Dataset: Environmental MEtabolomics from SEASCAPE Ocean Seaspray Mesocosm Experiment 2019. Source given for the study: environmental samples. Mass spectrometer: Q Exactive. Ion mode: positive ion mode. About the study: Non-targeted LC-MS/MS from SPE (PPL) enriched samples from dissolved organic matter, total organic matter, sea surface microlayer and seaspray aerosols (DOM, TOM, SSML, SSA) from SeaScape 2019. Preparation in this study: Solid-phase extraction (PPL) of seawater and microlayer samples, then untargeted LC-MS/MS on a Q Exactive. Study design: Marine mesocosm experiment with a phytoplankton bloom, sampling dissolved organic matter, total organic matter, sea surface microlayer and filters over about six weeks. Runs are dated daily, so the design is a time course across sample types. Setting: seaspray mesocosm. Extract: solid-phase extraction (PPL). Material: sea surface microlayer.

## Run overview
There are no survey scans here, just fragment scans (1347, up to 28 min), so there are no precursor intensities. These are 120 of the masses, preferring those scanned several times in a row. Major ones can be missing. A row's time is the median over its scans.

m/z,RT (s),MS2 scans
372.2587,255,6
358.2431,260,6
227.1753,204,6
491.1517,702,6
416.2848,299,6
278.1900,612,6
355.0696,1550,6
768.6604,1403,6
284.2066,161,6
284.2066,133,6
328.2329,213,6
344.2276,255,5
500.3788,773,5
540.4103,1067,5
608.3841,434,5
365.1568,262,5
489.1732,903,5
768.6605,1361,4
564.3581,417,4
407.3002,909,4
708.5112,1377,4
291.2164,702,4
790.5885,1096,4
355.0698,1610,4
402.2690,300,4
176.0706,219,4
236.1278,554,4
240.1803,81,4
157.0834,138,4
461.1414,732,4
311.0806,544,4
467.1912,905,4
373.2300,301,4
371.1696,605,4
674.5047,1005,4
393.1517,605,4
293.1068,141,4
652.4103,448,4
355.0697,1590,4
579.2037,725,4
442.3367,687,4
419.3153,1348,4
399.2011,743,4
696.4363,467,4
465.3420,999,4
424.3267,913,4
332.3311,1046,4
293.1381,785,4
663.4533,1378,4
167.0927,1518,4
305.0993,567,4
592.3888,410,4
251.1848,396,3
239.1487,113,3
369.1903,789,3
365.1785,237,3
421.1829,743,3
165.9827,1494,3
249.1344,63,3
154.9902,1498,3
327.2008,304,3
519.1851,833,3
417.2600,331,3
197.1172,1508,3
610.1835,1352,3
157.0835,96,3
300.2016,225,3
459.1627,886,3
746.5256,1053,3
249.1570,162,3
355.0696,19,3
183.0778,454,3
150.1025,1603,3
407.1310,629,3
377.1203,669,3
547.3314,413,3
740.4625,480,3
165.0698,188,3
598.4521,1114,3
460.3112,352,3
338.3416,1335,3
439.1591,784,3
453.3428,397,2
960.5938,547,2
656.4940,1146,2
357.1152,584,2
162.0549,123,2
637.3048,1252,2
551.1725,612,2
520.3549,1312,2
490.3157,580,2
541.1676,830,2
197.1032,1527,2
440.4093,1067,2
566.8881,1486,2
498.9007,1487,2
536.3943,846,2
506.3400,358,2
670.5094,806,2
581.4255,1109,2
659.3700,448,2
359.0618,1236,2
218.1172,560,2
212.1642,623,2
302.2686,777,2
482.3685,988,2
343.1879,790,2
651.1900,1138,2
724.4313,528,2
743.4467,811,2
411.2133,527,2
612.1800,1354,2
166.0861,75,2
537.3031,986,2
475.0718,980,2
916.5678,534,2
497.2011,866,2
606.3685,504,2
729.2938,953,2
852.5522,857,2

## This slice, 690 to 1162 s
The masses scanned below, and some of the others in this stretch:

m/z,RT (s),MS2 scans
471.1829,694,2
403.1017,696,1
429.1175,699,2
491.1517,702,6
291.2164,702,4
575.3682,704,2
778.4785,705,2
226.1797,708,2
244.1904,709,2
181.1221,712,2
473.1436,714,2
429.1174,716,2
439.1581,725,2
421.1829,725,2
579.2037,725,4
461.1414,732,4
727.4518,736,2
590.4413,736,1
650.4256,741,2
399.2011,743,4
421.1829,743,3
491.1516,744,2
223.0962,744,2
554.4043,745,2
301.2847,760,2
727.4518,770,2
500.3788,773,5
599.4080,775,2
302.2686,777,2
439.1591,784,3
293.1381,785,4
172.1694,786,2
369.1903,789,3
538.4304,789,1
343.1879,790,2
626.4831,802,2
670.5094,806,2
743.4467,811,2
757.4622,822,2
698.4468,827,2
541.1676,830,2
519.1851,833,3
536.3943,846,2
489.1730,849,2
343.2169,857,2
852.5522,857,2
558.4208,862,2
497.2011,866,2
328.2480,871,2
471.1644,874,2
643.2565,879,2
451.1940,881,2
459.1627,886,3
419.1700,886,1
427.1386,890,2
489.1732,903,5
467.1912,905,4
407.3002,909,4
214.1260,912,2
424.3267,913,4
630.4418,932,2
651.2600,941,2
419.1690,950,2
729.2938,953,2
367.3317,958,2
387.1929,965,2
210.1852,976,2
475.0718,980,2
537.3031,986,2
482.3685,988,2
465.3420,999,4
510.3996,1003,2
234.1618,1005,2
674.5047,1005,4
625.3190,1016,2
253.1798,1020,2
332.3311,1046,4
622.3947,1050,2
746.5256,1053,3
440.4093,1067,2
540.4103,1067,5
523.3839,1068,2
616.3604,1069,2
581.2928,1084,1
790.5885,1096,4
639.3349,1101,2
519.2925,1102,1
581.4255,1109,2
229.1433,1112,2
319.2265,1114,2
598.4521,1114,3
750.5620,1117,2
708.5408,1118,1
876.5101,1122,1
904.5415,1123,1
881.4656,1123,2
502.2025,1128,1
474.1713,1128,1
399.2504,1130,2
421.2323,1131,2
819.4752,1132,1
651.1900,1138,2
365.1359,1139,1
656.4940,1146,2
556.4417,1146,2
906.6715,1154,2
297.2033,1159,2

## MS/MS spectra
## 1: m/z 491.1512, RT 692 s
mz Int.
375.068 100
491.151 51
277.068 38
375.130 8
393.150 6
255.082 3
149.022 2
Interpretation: C22H28NaO11+; most likely C22H28O11 as [M+Na]+. No structure assigned. (p = 0.97).
Peak formulas, by exact mass:
- 277.068: C12H14NaO6+
- 375.068: C16H16NaO9+
- 393.150: C18H26NaO8+
- 491.151: precursor

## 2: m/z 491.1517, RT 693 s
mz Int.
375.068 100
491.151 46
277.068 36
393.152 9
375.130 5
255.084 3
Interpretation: C22H28NaO11+; most likely C22H28O11 as [M+Na]+. No structure assigned. (p = 0.97).
Peak formulas, by exact mass:
- 277.068: C12H14NaO6+
- 375.068: C16H16NaO9+
- 491.151: precursor

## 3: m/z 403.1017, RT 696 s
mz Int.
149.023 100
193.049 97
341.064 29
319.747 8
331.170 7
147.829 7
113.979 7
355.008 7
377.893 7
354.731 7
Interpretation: C20H19O9+; most likely C20H18O9 as [M+H]+. No structure assigned. This scan alone may not settle the call. (p = 0.75).
Structure candidates for C20H18O9 [M+H]+, most likely first:
- O=C(O)c1ccc(C(=O)OCCOC(=O)c2ccc(C(=O)OCCO)cc2)cc1, p=0.28
- O=C(O)c1ccccc1C(=O)OCCOCCOC(=O)c1ccccc1C(=O)O, p=0.15
- something else, p=0.57
Peak formulas, by exact mass:
- 149.023: C8H5O3+
- 193.049: C10H9O4+
- 341.064: C18H13O7+

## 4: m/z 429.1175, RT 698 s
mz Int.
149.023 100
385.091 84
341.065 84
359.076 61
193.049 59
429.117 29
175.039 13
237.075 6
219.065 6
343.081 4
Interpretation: Ion formula C22H21O9+; adduct and structure open. (p = 0.99).
Peak formulas, by exact mass:
- 149.023: C8H5O3+
- 175.039: C10H7O3+
- 193.049: C10H9O4+
- 219.065: C12H11O4+
- 237.075: C12H13O5+
- 341.065: C18H13O7+
- 359.076: C18H15O8+
- 385.091: C20H17O8+
- 429.117: precursor

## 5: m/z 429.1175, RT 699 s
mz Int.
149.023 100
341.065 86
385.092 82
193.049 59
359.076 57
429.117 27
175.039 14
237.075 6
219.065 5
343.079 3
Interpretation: Ion formula C22H21O9+; adduct and structure open. (p = 0.99). Likely class: Carboxylic acids and derivatives.
Peak formulas, by exact mass:
- 149.023: C8H5O3+
- 175.039: C10H7O3+
- 193.049: C10H9O4+
- 219.065: C12H11O4+
- 237.075: C12H13O5+
- 341.065: C18H13O7+
- 359.076: C18H15O8+
- 385.092: C20H17O8+
- 429.117: precursor

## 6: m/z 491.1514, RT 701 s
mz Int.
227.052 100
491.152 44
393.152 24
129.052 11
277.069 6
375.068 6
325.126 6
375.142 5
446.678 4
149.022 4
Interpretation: C22H28NaO11+; most likely C22H28O11 as [M+Na]+. No structure assigned. (p = 0.95).
Peak formulas, by exact mass:
- 129.052: C4H10NaO3+
- 149.022: C8H5O3+
- 227.052: C8H12NaO6+
- 325.126: C14H22NaO7+
- 375.068: C16H16NaO9+
- 375.142: C18H24NaO7+
- 393.152: C18H26NaO8+
- 491.152: precursor

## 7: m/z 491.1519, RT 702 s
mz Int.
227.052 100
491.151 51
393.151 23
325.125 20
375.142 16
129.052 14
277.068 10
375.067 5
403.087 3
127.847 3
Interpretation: C22H28NaO11+; most likely C22H28O11 as [M+Na]+. No structure assigned. (p = 0.95).
Peak formulas, by exact mass:
- 129.052: C4H10NaO3+
- 227.052: C8H12NaO6+
- 277.068: C12H14NaO6+
- 325.125: C14H22NaO7+
- 375.067: C16H16NaO9+
- 375.142: C20H23O7+
- 393.151: C18H26NaO8+
- 491.151: precursor

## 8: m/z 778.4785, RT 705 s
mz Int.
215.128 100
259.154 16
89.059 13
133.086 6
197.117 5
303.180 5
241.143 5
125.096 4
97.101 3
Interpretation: C35H72NO17+; most likely C35H68O17 as [M+NH4]+. No structure assigned. (p = 0.99).
Structure candidates for C35H68O17 [M+NH4]+, most likely first:
- O=C(O)CCCCCCCC(=O)OCCOCCOCCOCCOCCOCCOCCOCCOCCOCCOCCOCCOCCO (in silico), p=0.22
- something else, p=0.78
Peak formulas, by exact mass:
- 89.059: C4H9O2+
- 125.096: C8H13O+
- 133.086: C6H13O3+
- 197.117: C11H17O3+
- 215.128: C11H19O4+
- 241.143: C13H21O4+
- 259.154: C13H23O5+
- 303.180: C15H27O6+

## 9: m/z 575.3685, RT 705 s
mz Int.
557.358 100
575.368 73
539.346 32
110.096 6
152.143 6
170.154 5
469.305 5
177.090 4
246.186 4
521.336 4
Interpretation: Tentative composition C32H51N2O7+. (p = 0.63).
Peak formulas, by exact mass:
- 110.096: C7H12N+
- 152.143: C10H18N+
- 170.154: C10H20NO+
- 177.090: C11H13O2+
- 469.305: C28H41N2O4+
- 539.346: C32H47N2O5+
- 557.358: C32H49N2O6+
- 575.368: precursor

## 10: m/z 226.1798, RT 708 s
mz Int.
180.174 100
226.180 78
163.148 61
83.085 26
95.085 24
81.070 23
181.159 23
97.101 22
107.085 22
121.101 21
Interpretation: Level 3: related to the [M+H-H2O]+ ion of Brassylic acid, O=C(O)CCCCCCCCCCCC(=O)O, with +HN -O (-0.9840 Da). Ion formula C13H24NO2+. The formula is firmer than the structure.
Peak formulas, by exact mass:
- 81.070: C6H9+
- 83.085: C6H11+
- 95.085: C7H11+
- 97.101: C7H13+
- 107.085: C8H11+
- 121.101: C9H13+
- 163.148: C12H19+
- 180.174: C12H22N+
- 181.159: C12H21O+
- 226.180: precursor

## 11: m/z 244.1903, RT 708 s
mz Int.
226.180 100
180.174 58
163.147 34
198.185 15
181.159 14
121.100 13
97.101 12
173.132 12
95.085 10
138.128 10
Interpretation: C13H26NO3+; most likely C13H25NO3 as [M+H]+. No structure assigned. (p = 0.95). Likely class: Fatty Acyls.
Structure candidates for C13H25NO3 [M+H]+, most likely first:
- 13-amino-13-oxotridecanoic acid, NC(=O)CCCCCCCCCCCC(=O)O (in silico), p=0.21
- something else, p=0.79
Peak formulas, by exact mass:
- 95.085: C7H11+
- 97.101: C7H13+
- 121.100: C9H13+
- 138.128: C9H16N+
- 163.147: C12H19+
- 173.132: C13H17+
- 180.174: C12H22N+
- 181.159: C12H21O+
- 198.185: C12H24NO+
- 226.180: C13H24NO2+

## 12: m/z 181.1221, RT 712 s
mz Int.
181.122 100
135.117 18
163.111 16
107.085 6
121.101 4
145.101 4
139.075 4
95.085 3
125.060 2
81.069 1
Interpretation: C11H16O2, seen as [M+H]+. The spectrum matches Dihydroactinidiolide, CC1(C)CCCC2(C)OC(=O)C=C12 (MSI level 2). A positional isomer or stereoisomer could give the same spectrum.
Peak formulas, by exact mass:
- 81.069: C6H9+
- 95.085: C7H11+
- 107.085: C8H11+
- 121.101: C9H13+
- 125.060: C7H9O2+
- 135.117: C10H15+
- 139.075: C8H11O2+
- 145.101: C11H13+
- 163.111: C11H15O+
- 181.122: precursor

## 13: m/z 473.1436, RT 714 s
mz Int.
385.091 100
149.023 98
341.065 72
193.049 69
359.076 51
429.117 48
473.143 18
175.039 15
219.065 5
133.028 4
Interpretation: Ion formula C24H25O10+; adduct and structure open. (p = 0.96). Likely class: Carboxylic acids and derivatives.
Peak formulas, by exact mass:
- 149.023: C8H5O3+
- 175.039: C10H7O3+
- 193.049: C10H9O4+
- 219.065: C12H11O4+
- 341.065: C18H13O7+
- 359.076: C18H15O8+
- 385.091: C20H17O8+
- 429.117: C22H21O9+
- 473.143: precursor

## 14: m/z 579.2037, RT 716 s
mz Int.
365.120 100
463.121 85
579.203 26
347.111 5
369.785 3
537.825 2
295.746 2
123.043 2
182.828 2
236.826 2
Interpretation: C26H36NaO13+; most likely C26H36O13 as [M+Na]+. No structure assigned. (p = 0.91).
Peak formulas, by exact mass:
- 347.111: C18H19O7+
- 365.120: C16H22NaO8+
- 463.121: C20H24NaO11+
- 579.203: precursor

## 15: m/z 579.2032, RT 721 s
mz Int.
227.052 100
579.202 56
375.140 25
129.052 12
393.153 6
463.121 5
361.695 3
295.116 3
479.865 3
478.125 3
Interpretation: C26H36NaO13+; most likely C26H36O13 as [M+Na]+. No structure assigned. (p = 0.93).
Peak formulas, by exact mass:
- 129.052: C4H10NaO3+
- 227.052: C8H12NaO6+
- 375.140: C18H24NaO7+
- 393.153: C20H25O8+
- 463.121: C20H24NaO11+
- 579.202: precursor

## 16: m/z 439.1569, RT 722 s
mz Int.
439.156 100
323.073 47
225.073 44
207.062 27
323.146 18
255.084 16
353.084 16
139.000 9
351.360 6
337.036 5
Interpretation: C19H28NaO10+; most likely C19H28O10 as [M+Na]+. No structure assigned. (p = 0.96).
Peak formulas, by exact mass:
- 139.000: C4H4NaO4+
- 207.062: C9H12NaO4+
- 225.073: C9H14NaO5+
- 255.084: C10H16NaO6+
- 323.073: C13H16NaO8+
- 323.146: C15H24NaO6+
- 353.084: C14H18NaO9+
- 439.156: precursor

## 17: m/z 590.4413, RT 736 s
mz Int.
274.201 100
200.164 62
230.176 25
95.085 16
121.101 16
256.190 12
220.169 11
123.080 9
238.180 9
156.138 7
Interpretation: Tentative composition C35H60NO6+. (p = 0.84).
Peak formulas, by exact mass:
- 95.085: C7H11+
- 121.101: C9H13+
- 123.080: C8H11O+
- 156.138: C9H18NO+
- 200.164: C11H22NO2+
- 220.169: C14H22NO+
- 230.176: C12H24NO3+
- 238.180: C14H24NO2+
- 256.190: C14H26NO3+
- 274.201: C14H28NO4+

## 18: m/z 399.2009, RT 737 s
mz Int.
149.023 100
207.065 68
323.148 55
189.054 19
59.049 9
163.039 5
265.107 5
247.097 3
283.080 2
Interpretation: C20H31O8+; most likely C20H30O8 as [M+H]+. No structure assigned. (p = 0.93). Likely class: Benzene and substituted derivatives.
Structure candidates for C20H30O8 [M+H]+, most likely first:
- bis[2-(2-hydroxypropoxy)propyl] benzene-1,4-dicarboxylate, CC(O)COC(C)COC(=O)c1ccc(C(=O)OCC(C)OCC(C)O)cc1, p=0.21
- CC(O)COCC(C)OC(=O)c1ccc(C(=O)OC(C)COCC(C)O)cc1, p=0.08
- bis[3-(3-hydroxypropoxy)propyl] benzene-1,4-dicarboxylate, O=C(OCCCOCCCO)c1ccc(C(=O)OCCCOCCCO)cc1, p=0.06
- bis[3-(3-hydroxypropoxy)propyl] benzene-1,3-dicarboxylate, O=C(OCCCOCCCO)c1cccc(C(=O)OCCCOCCCO)c1, p=0.05
- something else, p=0.60
Peak formulas, by exact mass:
- 59.049: C3H7O+
- 149.023: C8H5O3+
- 163.039: C9H7O3+
- 189.054: C11H9O3+
- 207.065: C11H11O4+
- 265.107: C14H17O5+
- 323.148: C17H23O6+

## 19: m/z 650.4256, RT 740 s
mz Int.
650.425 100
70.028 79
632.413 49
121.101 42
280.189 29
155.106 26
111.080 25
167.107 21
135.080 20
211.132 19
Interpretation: Ion formula C36H60NO9+; adduct and structure open. (p = 0.93).
Peak formulas, by exact mass:
- 70.028: C3H4NO+
- 111.080: C7H11O+
- 121.101: C9H13+
- 135.080: C9H11O+
- 155.106: C9H15O2+
- 167.107: C10H15O2+
- 211.132: C12H19O3+
- 280.189: C16H26NO3+
- 632.413: C36H58NO8+
- 650.425: precursor

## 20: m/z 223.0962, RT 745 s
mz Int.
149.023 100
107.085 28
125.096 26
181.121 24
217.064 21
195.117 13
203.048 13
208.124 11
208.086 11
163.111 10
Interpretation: C12H15O4+; most likely C12H14O4 as [M+H]+. No structure assigned. (p = 0.93).
Structure candidates for C12H14O4 [M+H]+, most likely first:
- Monobutyl phthalate, CCCCOC(=O)c1ccccc1C(=O)O, p=0.15
- Diethyl phthalate, CCOC(=O)c1ccccc1C(=O)OCC, p=0.11
- something else, p=0.74
Peak formulas, by exact mass:
- 107.085: C8H11+
- 125.096: C8H13O+
- 149.023: C8H5O3+

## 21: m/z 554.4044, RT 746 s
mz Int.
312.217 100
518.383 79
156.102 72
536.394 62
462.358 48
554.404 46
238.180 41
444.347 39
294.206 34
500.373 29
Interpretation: Ion formula C31H56NO7+; adduct and structure open. (p = 0.91).
Peak formulas, by exact mass:
- 156.102: C8H14NO2+
- 238.180: C14H24NO2+
- 294.206: C17H28NO3+
- 312.217: C17H30NO4+
- 444.347: C28H46NO3+
- 462.358: C28H48NO4+
- 500.373: C31H50NO4+
- 518.383: C31H52NO5+
- 536.394: C31H54NO6+
- 554.404: precursor

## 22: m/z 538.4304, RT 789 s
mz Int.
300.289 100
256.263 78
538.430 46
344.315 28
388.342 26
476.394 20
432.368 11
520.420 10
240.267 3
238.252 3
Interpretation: Tentative composition C28H60NO8+. (p = 0.69).
Structure candidates for C28H59NO8 [M+H]+, most likely first:
- CCCCCCCCCCCCN(CCOCCOCCOCCO)CCOCCOCCOCCO, p=0.20
- CCCCCCCCCCCCN(CCOCCO)CCOCCOCCOCCOCCOCCO (in silico), p=0.06
- something else, p=0.74
Peak formulas, by exact mass:
- 256.263: C16H34NO+
- 300.289: C18H38NO2+
- 344.315: C20H42NO3+
- 388.342: C22H46NO4+
- 432.368: C24H50NO5+
- 476.394: C26H54NO6+
- 520.420: C28H58NO7+
- 538.430: precursor

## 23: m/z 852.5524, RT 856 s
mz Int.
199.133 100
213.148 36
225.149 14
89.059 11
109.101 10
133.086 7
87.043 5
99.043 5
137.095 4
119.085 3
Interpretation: Fragments with one fitting formula: 133.086 C6H13O3+, 109.101 C8H13+, 89.059 C4H9O2+.

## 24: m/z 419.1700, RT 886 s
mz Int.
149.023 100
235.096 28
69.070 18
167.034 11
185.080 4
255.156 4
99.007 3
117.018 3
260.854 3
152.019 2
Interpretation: Tentative composition C22H27O8+. (p = 0.66).
Peak formulas, by exact mass:
- 69.070: C5H9+
- 149.023: C8H5O3+
- 167.034: C8H7O4+
- 185.080: C9H13O4+
- 235.096: C13H15O4+

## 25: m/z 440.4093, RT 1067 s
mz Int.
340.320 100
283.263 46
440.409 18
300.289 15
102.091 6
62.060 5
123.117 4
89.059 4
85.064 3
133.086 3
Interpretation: C27H54NO3+; most likely C27H53NO3 as [M+H]+. No structure assigned. (p = 0.97). Likely class: Fatty Acyls.
Structure candidates for C27H53NO3 [M+H]+, most likely first:
- CCCCCCCCCCCCCCCC(=O)OCCN1C(C)(C)CC(O)CC1(C)C (in silico), p=0.20
- something else, p=0.80
Peak formulas, by exact mass:
- 62.060: C2H8NO+
- 102.091: C5H12NO+
- 283.263: C18H35O2+
- 300.289: C18H38NO2+
- 340.320: C21H42NO2+
- 440.409: precursor

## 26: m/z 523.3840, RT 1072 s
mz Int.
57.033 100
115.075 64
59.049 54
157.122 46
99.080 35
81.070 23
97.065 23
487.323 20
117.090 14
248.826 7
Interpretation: C27H55O9+; most likely C27H54O9 as [M+H]+. No structure assigned. (p = 0.91). Likely class: Organooxygen compounds.
Structure candidates, most likely first:
- PPG (9), CC(O)COC(C)COC(C)COC(C)COC(C)COC(C)COC(C)COC(C)COC(C)CO as [M+H-H2O]+, p=0.16
- C=CCOCC(C)OCC(C)OCC(C)OCC(C)OCC(C)OCC(C)OCC(C)OCC(C)O as [M+H]+ (in silico), p=0.14
- C=CCOC(C)COC(C)COC(C)COC(C)COC(C)COC(C)COC(C)COC(C)CO as [M+H]+ (in silico), p=0.03
- something else, p=0.67
Peak formulas, by exact mass:
- 57.033: C3H5O+
- 59.049: C3H7O+
- 81.070: C6H9+
- 97.065: C6H9O+
- 99.080: C6H11O+
- 115.075: C6H11O2+
- 117.090: C6H13O2+
- 157.122: C9H17O2+

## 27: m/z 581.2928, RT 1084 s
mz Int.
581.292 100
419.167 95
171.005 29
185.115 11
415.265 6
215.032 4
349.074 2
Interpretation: Ranked ion formulas (unconfirmed): C28H46NaO11+, score 0.61. Top candidate: [M+Na]+ of C28H46O11. Assuming C28H46NaO11+: assigned product ions: 419.167 C20H28NaO8+, 415.265 C20H40NaO7+, 215.032 C10H8NaO4+, 185.115 C8H18NaO3+.

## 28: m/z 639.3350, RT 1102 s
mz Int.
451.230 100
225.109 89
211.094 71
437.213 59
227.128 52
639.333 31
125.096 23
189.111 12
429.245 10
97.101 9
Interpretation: C31H52NaO12+; most likely C31H52O12 as [M+Na]+. No structure assigned. (p = 0.98).
Peak formulas, by exact mass:
- 97.101: C7H13+
- 125.096: C8H13O+
- 211.094: C9H16NaO4+
- 225.109: C10H18NaO4+
- 227.128: C12H19O4+
- 429.245: C20H38NaO8+
- 437.213: C21H34NaO8+
- 451.230: C22H36NaO8+
- 639.333: precursor

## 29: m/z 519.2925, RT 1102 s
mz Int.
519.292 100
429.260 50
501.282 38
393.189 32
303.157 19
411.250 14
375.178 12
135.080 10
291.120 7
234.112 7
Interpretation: C27H44NaO8+; most likely C27H44O8 as [M+Na]+. No structure assigned. (p = 0.98).
Peak formulas, by exact mass:
- 135.080: C9H11O+
- 291.120: C14H20NaO5+
- 303.157: C16H24NaO4+
- 375.178: C19H28NaO6+
- 411.250: C24H36NaO4+
- 429.260: C24H38NaO5+
- 501.282: C27H42NaO7+
- 519.292: precursor

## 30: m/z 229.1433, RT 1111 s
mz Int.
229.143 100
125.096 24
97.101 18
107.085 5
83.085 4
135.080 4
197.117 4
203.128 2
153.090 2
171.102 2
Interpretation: Ion formula C12H21O4+; adduct and structure open. (p = 1.00).
Peak formulas, by exact mass:
- 83.085: C6H11+
- 97.101: C7H13+
- 107.085: C8H11+
- 125.096: C8H13O+
- 135.080: C9H11O+
- 171.102: C9H15O3+
- 197.117: C11H17O3+
- 203.128: C10H19O4+
- 229.143: precursor

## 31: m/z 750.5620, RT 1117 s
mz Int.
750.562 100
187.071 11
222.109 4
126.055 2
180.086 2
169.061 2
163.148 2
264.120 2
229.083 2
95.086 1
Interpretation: Tentatively bacteriohopane-,32,33,34-triol-35-cyclitolguanine, CC(CCC(O)C(O)C(O)COC1C(N=C(N)N)C(O)C(O)C1(O)CO)C1CCC2(C)C1CCC1(C)C2CCC2C3(C)CCCC(C)(C)C3CCC21C or a related isomer (C42H75N3O8, [M+H]+). (p = 0.52). Likely class: Prenol lipids.
Structure candidates for C42H75N3O8 [M+H]+, most likely first:
- bacteriohopane-,32,33,34-triol-35-cyclitolguanine, CC(CCC(O)C(O)C(O)COC1C(N=C(N)N)C(O)C(O)C1(O)CO)C1CCC2(C)C1CCC1(C)C2CCC2C3(C)CCCC(C)(C)C3CCC21C, p=0.43
- something else, p=0.57
Peak formulas, by exact mass:
- 95.086: C7H11+
- 126.055: C6H8NO2+
- 163.148: C12H19+
- 169.061: C7H9N2O3+
- 180.086: C6H14NO5+
- 187.071: C7H11N2O4+
- 750.562: precursor

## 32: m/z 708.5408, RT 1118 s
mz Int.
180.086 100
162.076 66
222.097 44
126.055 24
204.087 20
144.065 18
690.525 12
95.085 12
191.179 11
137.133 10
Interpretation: Formula C41H73NO8, ion [M+H]+. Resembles Bacteriohopanetetrol carbapseudopentose ether (CC(CCC(O)C(O)C(O)COC1C(N)C(O)C(O)C1(O)CO)C1CCC2(C)C1CCC1(C)C2CCC2C3(C)CCCC(C)(C)C3CCC21C) but not peak for peak; possibly an isomer.
Peak formulas, by exact mass:
- 95.085: C7H11+
- 126.055: C6H8NO2+
- 137.133: C10H17+
- 144.065: C6H10NO3+
- 162.076: C6H12NO4+
- 180.086: C6H14NO5+
- 191.179: C14H23+
- 204.087: C8H14NO5+
- 222.097: C8H16NO6+

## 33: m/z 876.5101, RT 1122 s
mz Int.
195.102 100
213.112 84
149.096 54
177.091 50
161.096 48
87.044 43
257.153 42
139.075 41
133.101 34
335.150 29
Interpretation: Ion formula C47H74NO14+; adduct and structure open. (p = 1.00).
Peak formulas, by exact mass:
- 87.044: C4H7O2+
- 133.101: C10H13+
- 139.075: C8H11O2+
- 149.096: C10H13O+
- 161.096: C11H13O+
- 177.091: C11H13O2+
- 195.102: C11H15O3+
- 213.112: C11H17O4+
- 257.153: C17H21O2+
- 335.150: C21H21NO3+•

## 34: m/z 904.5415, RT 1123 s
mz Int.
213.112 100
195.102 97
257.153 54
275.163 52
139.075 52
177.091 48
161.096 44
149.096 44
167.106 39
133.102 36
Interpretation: C49H78NO14+; most likely C49H74O14 as [M+NH4]+. No structure assigned. (p = 0.98).
Peak formulas, by exact mass:
- 133.102: C10H13+
- 139.075: C8H11O2+
- 149.096: C10H13O+
- 161.096: C11H13O+
- 167.106: C10H15O2+
- 177.091: C11H13O2+
- 195.102: C11H15O3+
- 213.112: C11H17O4+
- 257.153: C17H21O2+
- 275.163: C17H23O3+

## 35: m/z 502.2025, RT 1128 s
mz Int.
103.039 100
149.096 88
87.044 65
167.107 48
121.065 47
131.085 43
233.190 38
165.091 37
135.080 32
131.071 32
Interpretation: Fragments with one fitting formula: 167.107 C10H15O2+, 165.091 C10H13O2+, 149.096 C10H13O+, 135.080 C9H11O+, 131.085 C10H11+, 121.065 C8H9O+, 103.039 C4H7O3+, 87.044 C4H7O2+.

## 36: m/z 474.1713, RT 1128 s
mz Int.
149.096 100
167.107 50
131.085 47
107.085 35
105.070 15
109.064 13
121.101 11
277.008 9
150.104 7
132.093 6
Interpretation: Fragments with one fitting formula: 167.107 C10H15O2+, 149.096 C10H13O+, 131.085 C10H11+, 121.101 C9H13+, 109.064 C7H9O+, 107.085 C8H11+, 105.070 C8H9+.

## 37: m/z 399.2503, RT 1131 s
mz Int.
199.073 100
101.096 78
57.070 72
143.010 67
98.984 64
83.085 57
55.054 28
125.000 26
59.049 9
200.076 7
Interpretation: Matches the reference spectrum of Tri(butoxyethyl)phosphate. Formula C18H39O7P, ion [M+H]+, structure CCCCOCCOP(=O)(OCCOCCCC)OCCOCCCC.
Peak formulas, by exact mass:
- 55.054: C4H7+
- 57.070: C4H9+
- 59.049: C3H7O+
- 83.085: C6H11+
- 98.984: H4O4P+
- 101.096: C6H13O+
- 125.000: C2H6O4P+
- 143.010: C2H8O5P+
- 199.073: C6H16O5P+

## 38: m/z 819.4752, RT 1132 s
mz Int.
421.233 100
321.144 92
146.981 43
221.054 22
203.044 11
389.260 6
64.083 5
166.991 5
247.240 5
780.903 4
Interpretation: Appears at about the same time as scan 37, and together they fit one molecule, C18H39O7P, as [M+H]+ there and [2M+Na]+ here. So this ion is probably C36H78NaO14P2+.
Peak formulas, by exact mass:
- 221.054: C6H15NaO5P+
- 321.144: C12H27NaO6P+
- 421.233: C18H39NaO7P+

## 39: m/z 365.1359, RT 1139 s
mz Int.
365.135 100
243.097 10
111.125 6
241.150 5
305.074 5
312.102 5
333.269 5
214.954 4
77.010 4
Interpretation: Tentative composition C20H22NaO5+. This scan alone may not settle the call.

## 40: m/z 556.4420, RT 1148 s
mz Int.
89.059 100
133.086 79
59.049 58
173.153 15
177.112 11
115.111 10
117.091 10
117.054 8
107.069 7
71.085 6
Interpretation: C28H62NO9+; most likely C28H58O9 as [M+NH4]+. No structure assigned. (p = 0.90). Likely class: Organooxygen compounds.
Structure candidates for C28H58O9 [M+NH4]+, most likely first:
- CCCCOCC(C)OCC(C)OCC(C)OCC(C)OCC(C)OCC(C)OCC(C)OCC(C)O, p=0.49
- CCCCOC(C)COC(C)COC(C)COC(C)COC(C)COC(C)COC(C)COC(C)CO, p=0.08
- something else, p=0.43
Peak formulas, by exact mass:
- 59.049: C3H7O+
- 71.085: C5H11+
- 89.059: C4H9O2+
- 107.069: C4H11O3+
- 115.111: C7H15O+
- 117.054: C5H9O3+
- 117.091: C6H13O2+
- 133.086: C6H13O3+
- 173.153: C10H21O2+
- 177.112: C8H17O4+

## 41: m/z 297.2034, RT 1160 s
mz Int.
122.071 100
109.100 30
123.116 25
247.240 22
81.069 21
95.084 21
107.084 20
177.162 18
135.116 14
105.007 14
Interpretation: Fragments with one fitting formula: 122.071 C6H8N3+, 81.069 C6H9+.

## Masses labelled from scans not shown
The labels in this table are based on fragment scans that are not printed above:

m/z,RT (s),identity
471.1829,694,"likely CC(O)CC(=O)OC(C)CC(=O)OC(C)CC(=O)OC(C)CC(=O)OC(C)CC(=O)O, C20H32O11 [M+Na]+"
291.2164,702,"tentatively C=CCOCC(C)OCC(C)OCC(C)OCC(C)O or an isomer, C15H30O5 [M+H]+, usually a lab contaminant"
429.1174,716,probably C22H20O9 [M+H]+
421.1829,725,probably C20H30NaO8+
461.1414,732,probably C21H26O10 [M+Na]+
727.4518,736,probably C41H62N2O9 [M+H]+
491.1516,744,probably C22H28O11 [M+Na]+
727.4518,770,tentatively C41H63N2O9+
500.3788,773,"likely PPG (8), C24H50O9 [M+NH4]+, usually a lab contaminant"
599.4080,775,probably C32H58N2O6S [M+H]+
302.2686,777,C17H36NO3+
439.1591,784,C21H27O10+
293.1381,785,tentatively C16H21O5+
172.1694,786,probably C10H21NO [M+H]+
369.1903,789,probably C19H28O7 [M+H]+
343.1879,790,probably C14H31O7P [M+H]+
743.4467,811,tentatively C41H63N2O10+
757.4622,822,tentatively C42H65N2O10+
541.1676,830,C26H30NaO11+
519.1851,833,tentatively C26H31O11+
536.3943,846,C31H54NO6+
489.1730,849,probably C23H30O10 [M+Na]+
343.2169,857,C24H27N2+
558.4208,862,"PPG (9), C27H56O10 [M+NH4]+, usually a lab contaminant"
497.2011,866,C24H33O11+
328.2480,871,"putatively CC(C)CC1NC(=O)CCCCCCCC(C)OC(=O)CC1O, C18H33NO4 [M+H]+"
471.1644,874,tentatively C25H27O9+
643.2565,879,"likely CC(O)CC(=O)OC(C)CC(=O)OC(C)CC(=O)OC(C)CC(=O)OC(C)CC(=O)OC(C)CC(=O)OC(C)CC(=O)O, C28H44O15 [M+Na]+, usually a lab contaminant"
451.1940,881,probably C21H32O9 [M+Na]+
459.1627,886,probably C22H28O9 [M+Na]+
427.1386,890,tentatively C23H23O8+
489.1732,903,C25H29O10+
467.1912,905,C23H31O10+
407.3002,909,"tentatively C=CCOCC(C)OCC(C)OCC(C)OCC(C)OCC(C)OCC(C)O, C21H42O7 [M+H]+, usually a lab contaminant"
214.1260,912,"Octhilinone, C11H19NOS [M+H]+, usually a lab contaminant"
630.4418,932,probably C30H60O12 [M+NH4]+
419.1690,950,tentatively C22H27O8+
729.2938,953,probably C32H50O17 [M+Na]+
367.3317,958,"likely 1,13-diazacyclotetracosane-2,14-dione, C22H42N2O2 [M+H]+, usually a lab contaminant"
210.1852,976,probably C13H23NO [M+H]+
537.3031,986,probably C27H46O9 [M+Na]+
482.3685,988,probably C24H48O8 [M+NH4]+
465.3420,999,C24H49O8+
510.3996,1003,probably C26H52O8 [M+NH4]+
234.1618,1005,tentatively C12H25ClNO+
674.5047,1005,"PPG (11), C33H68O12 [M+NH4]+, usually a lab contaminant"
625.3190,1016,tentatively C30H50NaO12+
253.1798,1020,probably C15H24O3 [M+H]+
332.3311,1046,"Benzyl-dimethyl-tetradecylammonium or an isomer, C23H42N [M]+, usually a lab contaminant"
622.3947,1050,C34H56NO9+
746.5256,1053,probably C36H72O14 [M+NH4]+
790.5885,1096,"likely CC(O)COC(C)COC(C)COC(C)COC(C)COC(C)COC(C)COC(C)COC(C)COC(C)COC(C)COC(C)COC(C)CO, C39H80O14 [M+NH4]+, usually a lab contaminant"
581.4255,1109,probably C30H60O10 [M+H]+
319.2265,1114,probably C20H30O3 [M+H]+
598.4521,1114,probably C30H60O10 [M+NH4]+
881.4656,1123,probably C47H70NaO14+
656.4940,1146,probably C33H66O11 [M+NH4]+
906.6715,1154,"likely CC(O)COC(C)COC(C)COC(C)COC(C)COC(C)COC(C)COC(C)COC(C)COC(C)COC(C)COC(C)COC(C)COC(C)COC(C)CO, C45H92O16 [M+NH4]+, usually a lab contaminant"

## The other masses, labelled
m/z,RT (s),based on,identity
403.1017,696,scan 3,probably C20H18O9 [M+H]+
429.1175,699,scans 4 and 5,C22H21O9+
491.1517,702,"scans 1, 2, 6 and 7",probably C22H28O11 [M+Na]+
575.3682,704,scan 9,tentatively C32H51N2O7+
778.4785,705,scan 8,probably C35H68O17 [M+NH4]+
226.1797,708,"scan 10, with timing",probably [M+H-H2O]+ of the molecule that gives 244.1904 (C13H25NO3)
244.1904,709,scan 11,probably C13H25NO3 [M+H]+
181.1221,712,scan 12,"putatively Dihydroactinidiolide, C11H16O2 [M+H]+"
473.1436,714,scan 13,C24H25O10+
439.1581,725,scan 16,probably C19H28O10 [M+Na]+
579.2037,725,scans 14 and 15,probably C26H36O13 [M+Na]+
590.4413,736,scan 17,tentatively C35H60NO6+
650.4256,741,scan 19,C36H60NO9+
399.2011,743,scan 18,probably C20H30O8 [M+H]+
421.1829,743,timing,probably [M+Na]+ of the molecule that gives 399.2011 (C20H30O8)
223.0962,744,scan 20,probably C12H14O4 [M+H]+
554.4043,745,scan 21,C31H56NO7+
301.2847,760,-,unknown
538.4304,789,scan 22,tentatively C28H60NO8+
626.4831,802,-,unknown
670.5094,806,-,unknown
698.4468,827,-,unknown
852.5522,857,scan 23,unknown
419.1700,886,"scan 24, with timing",probably [M+H-H2O]+ of the molecule that gives 459.1627 (C22H28O9)
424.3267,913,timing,"probably [M+NH4]+ of the molecule that gives 407.3002 (tentatively C=CCOCC(C)OCC(C)OCC(C)OCC(C)OCC(C)OCC(C)O), usually a lab contaminant"
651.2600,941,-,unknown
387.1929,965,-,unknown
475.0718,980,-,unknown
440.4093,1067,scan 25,probably C27H53NO3 [M+H]+
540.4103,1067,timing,probably [M+NH4]+ of the molecule that gives 523.3839 (C27H54O9)
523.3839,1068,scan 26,probably C27H54O9 [M+H]+
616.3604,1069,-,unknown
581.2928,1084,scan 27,unknown
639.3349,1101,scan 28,probably C31H52O12 [M+Na]+
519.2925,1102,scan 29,probably C27H44O8 [M+Na]+
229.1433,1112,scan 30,C12H21O4+
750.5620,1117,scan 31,"tentatively bacteriohopane-,32,33,34-triol-35-cyclitolguanine or an isomer, C42H75N3O8 [M+H]+"
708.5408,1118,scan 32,"tentatively Bacteriohopanetetrol carbapseudopentose ether or an isomer, C41H73NO8 [M+H]+"
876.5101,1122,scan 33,C47H74NO14+
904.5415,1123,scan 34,probably C49H74O14 [M+NH4]+
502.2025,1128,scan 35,unknown
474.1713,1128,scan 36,unknown
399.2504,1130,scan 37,"putatively Tri(butoxyethyl)phosphate, C18H39O7P [M+H]+, usually a lab contaminant"
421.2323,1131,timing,"probably [M+Na]+ of the molecule that gives 399.2504 (putatively Tri(butoxyethyl)phosphate), usually a lab contaminant"
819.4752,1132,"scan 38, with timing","probably [2M+Na]+ of the molecule that gives 399.2504 (putatively Tri(butoxyethyl)phosphate), usually a lab contaminant"
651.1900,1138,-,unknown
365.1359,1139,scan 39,tentatively C20H22NaO5+
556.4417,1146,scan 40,probably C28H58O9 [M+NH4]+
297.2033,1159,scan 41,unknown

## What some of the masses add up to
- At 709 s, 2 masses probably come from one molecule, C13H25NO3: 244.1904 [M+H]+ and 226.1797 [M+H-H2O]+.
- At 743 s, 2 masses probably come from one molecule, C20H30O8: 399.2011 [M+H]+ and 421.1829 [M+Na]+.
- At 886 s, 2 masses probably come from one molecule, C22H28O9: 459.1627 [M+Na]+ and 419.1700 [M+H-H2O]+.
- At 909 s, 2 masses probably come from one molecule, tentatively C=CCOCC(C)OCC(C)OCC(C)OCC(C)OCC(C)OCC(C)O (C21H42O7), usually a lab contaminant: 407.3002 [M+H]+ and 424.3267 [M+NH4]+.
- At 1068 s, 2 masses probably come from one molecule, C27H54O9: 523.3839 [M+H]+ and 540.4103 [M+NH4]+.
- At 1130 s, 3 masses probably come from one molecule, putatively Tri(butoxyethyl)phosphate (C18H39O7P), usually a lab contaminant: 399.2504 [M+H]+, 421.2323 [M+Na]+ and 819.4752 [2M+Na]+.